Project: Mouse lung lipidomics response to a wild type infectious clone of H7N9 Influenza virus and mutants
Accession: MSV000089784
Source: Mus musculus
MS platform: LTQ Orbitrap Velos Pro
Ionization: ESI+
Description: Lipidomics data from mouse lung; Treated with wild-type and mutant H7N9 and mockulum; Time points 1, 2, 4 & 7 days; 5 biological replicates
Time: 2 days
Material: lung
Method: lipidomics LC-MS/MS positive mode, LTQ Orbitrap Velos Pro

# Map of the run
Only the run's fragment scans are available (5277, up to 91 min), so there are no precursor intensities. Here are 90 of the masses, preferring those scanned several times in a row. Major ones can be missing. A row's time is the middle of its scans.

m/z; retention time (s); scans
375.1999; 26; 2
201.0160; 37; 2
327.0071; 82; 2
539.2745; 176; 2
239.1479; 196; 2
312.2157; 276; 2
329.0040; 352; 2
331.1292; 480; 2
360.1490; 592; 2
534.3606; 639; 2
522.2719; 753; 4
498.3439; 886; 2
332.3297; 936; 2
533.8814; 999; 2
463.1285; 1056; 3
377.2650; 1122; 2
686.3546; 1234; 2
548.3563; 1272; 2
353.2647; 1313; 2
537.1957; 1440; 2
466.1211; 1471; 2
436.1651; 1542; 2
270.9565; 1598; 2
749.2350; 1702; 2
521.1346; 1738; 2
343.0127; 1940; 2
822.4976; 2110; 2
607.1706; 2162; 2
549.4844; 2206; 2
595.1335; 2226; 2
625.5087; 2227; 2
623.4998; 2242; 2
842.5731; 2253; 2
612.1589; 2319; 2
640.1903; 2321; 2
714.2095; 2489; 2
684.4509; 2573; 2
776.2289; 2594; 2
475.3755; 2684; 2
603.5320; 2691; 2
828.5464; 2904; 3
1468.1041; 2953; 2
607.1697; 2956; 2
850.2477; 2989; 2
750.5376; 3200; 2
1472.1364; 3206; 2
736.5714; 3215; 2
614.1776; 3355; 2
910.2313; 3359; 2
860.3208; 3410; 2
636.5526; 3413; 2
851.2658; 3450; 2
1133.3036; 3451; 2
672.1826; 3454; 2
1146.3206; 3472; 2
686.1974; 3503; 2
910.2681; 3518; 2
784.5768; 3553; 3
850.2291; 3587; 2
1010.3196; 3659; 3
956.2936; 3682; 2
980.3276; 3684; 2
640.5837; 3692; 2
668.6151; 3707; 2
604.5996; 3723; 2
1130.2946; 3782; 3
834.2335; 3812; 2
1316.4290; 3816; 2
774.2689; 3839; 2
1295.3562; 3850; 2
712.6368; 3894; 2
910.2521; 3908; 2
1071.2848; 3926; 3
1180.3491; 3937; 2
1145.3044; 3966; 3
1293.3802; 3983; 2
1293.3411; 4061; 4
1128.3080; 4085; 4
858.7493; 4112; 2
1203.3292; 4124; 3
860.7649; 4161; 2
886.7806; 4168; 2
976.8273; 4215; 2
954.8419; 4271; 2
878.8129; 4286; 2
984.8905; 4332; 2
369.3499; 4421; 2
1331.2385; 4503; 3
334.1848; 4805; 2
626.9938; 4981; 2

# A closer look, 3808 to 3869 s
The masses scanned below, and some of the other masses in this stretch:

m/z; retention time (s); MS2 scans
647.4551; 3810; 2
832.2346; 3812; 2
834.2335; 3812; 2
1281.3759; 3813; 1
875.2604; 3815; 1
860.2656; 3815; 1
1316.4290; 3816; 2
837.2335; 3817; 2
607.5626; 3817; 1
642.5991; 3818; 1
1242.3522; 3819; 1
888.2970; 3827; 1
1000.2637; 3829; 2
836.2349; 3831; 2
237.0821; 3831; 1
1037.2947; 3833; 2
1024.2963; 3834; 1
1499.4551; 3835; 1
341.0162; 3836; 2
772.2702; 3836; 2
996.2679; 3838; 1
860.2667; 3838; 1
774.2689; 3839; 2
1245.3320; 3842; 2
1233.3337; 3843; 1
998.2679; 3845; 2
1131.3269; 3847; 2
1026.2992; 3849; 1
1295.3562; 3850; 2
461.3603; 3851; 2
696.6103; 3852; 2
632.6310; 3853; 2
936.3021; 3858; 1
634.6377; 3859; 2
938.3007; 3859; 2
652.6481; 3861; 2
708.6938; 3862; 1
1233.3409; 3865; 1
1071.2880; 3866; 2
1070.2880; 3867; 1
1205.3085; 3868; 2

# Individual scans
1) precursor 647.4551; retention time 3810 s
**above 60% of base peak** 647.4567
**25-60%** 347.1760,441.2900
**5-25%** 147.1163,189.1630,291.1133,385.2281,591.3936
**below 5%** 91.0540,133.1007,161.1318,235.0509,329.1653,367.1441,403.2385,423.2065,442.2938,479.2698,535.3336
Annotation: Tentatively Irgafos 168, CC(C)(C)c1ccc(OP(Oc2ccc(C(C)(C)C)cc2C(C)(C)C)Oc2ccc(C(C)(C)C)cc2C(C)(C)C)c(C(C)(C)C)c1 (C42H63O3P, [M+H]+). Class: Benzene and substituted derivatives.
Candidates for C42H63O3P [M+H]+, with the chance of each: Irgafos 168, CC(C)(C)c1ccc(OP(Oc2ccc(C(C)(C)C)cc2C(C)(C)C)Oc2ccc(C(C)(C)C)cc2C(C)(C)C)c(C(C)(C)C)c1 (0.61) | tris(3,5-ditert-butylphenyl) phosphite, CC(C)(C)c1cc(OP(Oc2cc(C(C)(C)C)cc(C(C)(C)C)c2)Oc2cc(C(C)(C)C)cc(C(C)(C)C)c2)cc(C(C)(C)C)c1 (0.04) | not listed (0.35)
Peak assignments: m/z 647.4567 precursor | m/z 591.3936 C38H56O3P+ (C4H8 lost) | m/z 479.2698 C30H40O3P+ | m/z 423.2065 C26H32O3P+ | m/z 403.2385 C24H36O3P+ | m/z 347.1760 C20H28O3P+ | m/z 291.1133 C16H20O3P+ | m/z 189.1630 C14H21+ | m/z 147.1163 C11H15+

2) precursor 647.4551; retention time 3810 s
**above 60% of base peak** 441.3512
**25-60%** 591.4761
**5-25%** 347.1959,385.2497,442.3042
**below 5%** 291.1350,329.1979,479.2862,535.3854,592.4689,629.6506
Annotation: Tentatively Irgafos 168, CC(C)(C)c1ccc(OP(Oc2ccc(C(C)(C)C)cc2C(C)(C)C)Oc2ccc(C(C)(C)C)cc2C(C)(C)C)c(C(C)(C)C)c1 (C42H63O3P, [M+H]+). A better scan would help confirm this.
Candidates for C42H63O3P [M+H]+, with the chance of each: Irgafos 168, CC(C)(C)c1ccc(OP(Oc2ccc(C(C)(C)C)cc2C(C)(C)C)Oc2ccc(C(C)(C)C)cc2C(C)(C)C)c(C(C)(C)C)c1 (0.58) | tris(3,5-ditert-butylphenyl) phosphite, CC(C)(C)c1cc(OP(Oc2cc(C(C)(C)C)cc(C(C)(C)C)c2)Oc2cc(C(C)(C)C)cc(C(C)(C)C)c2)cc(C(C)(C)C)c1 (0.03) | not listed (0.39)
Peak assignments: m/z 441.3512 C33H45+

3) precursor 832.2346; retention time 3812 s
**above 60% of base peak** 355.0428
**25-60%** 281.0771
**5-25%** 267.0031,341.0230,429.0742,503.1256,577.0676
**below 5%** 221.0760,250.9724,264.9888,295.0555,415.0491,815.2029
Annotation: Likely siloxane background ion. A better scan would help confirm this.

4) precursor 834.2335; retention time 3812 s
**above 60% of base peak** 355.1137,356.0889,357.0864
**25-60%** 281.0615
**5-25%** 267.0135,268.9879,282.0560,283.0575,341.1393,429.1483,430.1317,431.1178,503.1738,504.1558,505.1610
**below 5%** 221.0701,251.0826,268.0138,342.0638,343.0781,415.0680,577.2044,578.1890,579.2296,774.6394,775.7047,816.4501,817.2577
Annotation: Likely siloxane background ion. A better scan would help confirm this.

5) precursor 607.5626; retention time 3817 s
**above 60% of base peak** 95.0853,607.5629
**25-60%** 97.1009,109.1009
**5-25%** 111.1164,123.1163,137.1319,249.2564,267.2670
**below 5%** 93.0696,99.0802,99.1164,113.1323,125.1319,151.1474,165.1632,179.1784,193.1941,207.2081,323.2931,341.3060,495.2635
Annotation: The ion is C39H75O4+.
Peak assignments: m/z 607.5629 precursor | m/z 267.2670 C18H35O+ | m/z 249.2564 C18H33+ | m/z 151.1474 C11H19+ | m/z 137.1319 C10H17+ | m/z 125.1319 C9H17+ | m/z 123.1163 C9H15+ | m/z 111.1164 C8H15+ | m/z 109.1009 C8H13+ | m/z 97.1009 C7H13+ | m/z 95.0853 C7H11+

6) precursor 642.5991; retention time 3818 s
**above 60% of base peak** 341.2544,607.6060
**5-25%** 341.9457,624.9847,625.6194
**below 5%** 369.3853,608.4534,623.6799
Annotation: The ion is C39H80NO5+. Much of the strong signal is not assigned to this ion.

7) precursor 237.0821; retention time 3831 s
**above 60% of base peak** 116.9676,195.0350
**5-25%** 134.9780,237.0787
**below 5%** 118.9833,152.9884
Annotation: Likely inorganic or metal-containing ion.

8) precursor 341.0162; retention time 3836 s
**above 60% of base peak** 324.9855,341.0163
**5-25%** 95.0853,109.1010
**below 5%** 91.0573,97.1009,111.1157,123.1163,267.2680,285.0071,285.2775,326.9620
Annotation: By mass alone: 109.1010 C8H13+, 95.0853 C7H11+.

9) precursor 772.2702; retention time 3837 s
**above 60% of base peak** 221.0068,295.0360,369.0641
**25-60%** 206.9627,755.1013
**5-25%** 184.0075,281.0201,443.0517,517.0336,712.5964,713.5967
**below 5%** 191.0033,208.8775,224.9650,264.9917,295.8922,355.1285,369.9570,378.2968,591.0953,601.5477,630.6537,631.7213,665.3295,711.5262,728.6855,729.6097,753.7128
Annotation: Likely siloxane background ion. A better scan would help confirm this.

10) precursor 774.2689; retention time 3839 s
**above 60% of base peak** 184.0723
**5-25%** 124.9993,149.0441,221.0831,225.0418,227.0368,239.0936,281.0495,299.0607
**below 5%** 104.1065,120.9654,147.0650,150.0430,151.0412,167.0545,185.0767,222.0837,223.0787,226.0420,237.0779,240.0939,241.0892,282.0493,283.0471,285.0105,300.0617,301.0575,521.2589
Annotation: Likely siloxane background ion.

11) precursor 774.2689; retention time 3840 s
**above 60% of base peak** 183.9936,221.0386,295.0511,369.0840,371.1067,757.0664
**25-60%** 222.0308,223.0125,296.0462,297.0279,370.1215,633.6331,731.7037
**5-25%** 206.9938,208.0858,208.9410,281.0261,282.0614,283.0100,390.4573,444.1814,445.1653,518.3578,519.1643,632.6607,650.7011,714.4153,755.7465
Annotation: Likely siloxane background ion. A better scan would help confirm this.

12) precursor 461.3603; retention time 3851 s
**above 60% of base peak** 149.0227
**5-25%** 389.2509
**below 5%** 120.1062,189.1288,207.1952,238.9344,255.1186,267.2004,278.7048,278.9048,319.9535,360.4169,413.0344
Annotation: Best ion formula, uncertain: C29H49O4+. Class: Benzene and substituted derivatives.
Candidates for C29H48O4 [M+H]+, with the chance of each: 1-O-decyl 2-O-undecyl benzene-1,2-dicarboxylate, CCCCCCCCCCCOC(=O)c1ccccc1C(=O)OCCCCCCCCCC (0.18) | 1-O-decyl 2-O-(9-methyldecyl) benzene-1,2-dicarboxylate, CCCCCCCCCCOC(=O)c1ccccc1C(=O)OCCCCCCCCC(C)C (0.08) | 2-O-(8-methylnonyl) 1-O-undecyl benzene-1,2-dicarboxylate, CCCCCCCCCCCOC(=O)c1ccccc1C(=O)OCCCCCCCC(C)C (0.05) | not listed (0.69)
Peak assignments: m/z 149.0227 C8H5O3+

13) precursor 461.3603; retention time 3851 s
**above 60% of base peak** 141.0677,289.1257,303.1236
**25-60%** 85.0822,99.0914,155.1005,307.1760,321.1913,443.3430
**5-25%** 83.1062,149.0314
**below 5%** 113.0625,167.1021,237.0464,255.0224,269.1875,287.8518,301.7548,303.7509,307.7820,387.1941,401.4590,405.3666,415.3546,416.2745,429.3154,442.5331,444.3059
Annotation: Best ion formula, uncertain: C29H49O4+. A better scan would help confirm this. Much of the strong signal is not assigned to this ion.

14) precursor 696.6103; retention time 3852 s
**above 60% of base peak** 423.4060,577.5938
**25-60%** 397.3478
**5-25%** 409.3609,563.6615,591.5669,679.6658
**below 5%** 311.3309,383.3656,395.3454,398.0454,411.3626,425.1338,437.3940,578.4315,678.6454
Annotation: The ion is C42H82NO6+. A better scan would help confirm this.

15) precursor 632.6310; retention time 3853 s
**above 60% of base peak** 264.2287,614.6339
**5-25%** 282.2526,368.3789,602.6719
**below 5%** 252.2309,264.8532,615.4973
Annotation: The ion is C42H82NO2+. A better scan would help confirm this. Much of the strong signal is not assigned to this ion.

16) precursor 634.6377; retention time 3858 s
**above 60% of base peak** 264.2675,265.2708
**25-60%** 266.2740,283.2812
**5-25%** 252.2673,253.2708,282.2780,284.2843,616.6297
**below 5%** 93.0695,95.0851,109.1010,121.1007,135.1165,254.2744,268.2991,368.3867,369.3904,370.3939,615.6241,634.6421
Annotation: Best ion formula, uncertain: C42H82NO2+. The selected precursor is its M+2 isotope peak.

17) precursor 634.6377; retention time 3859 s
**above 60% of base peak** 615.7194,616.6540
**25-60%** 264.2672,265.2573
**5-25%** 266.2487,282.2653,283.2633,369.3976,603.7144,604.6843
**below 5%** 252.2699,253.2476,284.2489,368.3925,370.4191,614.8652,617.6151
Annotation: Best ion formula, uncertain: C42H82NO2+. The selected precursor is its M+2 isotope peak.

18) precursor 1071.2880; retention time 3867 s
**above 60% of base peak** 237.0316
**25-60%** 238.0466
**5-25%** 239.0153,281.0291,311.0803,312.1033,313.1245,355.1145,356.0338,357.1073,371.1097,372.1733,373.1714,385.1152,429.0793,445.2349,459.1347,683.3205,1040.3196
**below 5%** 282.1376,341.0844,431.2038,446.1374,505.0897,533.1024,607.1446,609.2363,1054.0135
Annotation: Best ion formula, uncertain: C48H56NaO26+.
Peak assignments: m/z 357.1073 C21H18NaO4+ | m/z 313.1245 C13H22NaO7+ | m/z 281.0291 C12H9O8+ | m/z 239.0153 C8H8NaO7+ | m/z 238.0466 C11H10O6+•

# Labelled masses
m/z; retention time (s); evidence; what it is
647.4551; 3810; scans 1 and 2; tentatively Irgafos 168, C42H63O3P [M+H]+, usually a lab contaminant
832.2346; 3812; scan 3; probably a siloxane background ion
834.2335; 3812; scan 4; probably a siloxane background ion
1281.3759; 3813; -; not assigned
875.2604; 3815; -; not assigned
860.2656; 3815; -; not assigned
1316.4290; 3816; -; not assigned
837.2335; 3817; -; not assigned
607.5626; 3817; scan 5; C39H75O4+
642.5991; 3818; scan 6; probably C39H80NO5+ (the spectrum may be mixed)
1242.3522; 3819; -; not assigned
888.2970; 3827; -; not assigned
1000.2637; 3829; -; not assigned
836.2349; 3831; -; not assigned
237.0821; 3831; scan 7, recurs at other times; probably an inorganic or metal-containing ion (perhaps background, or a peak's tail)
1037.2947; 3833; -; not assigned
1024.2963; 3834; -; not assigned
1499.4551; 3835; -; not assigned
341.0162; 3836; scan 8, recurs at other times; not assigned (perhaps background, or a peak's tail)
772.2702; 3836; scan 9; probably a siloxane background ion
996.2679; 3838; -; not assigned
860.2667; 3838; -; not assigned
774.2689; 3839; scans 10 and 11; probably a siloxane background ion
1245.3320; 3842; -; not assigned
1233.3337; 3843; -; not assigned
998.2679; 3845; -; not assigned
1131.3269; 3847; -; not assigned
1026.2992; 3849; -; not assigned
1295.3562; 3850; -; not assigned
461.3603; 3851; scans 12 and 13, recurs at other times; tentatively C29H49O4+ (perhaps background, or a peak's tail)
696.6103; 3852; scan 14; probably C42H82NO6+
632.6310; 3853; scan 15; probably C42H82NO2+ (the spectrum may be mixed)
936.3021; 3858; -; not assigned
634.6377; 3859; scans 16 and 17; perhaps an isotope peak of C42H82NO2+
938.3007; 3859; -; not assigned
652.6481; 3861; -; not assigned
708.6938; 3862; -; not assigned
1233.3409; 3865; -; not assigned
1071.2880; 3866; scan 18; tentatively C48H56NaO26+
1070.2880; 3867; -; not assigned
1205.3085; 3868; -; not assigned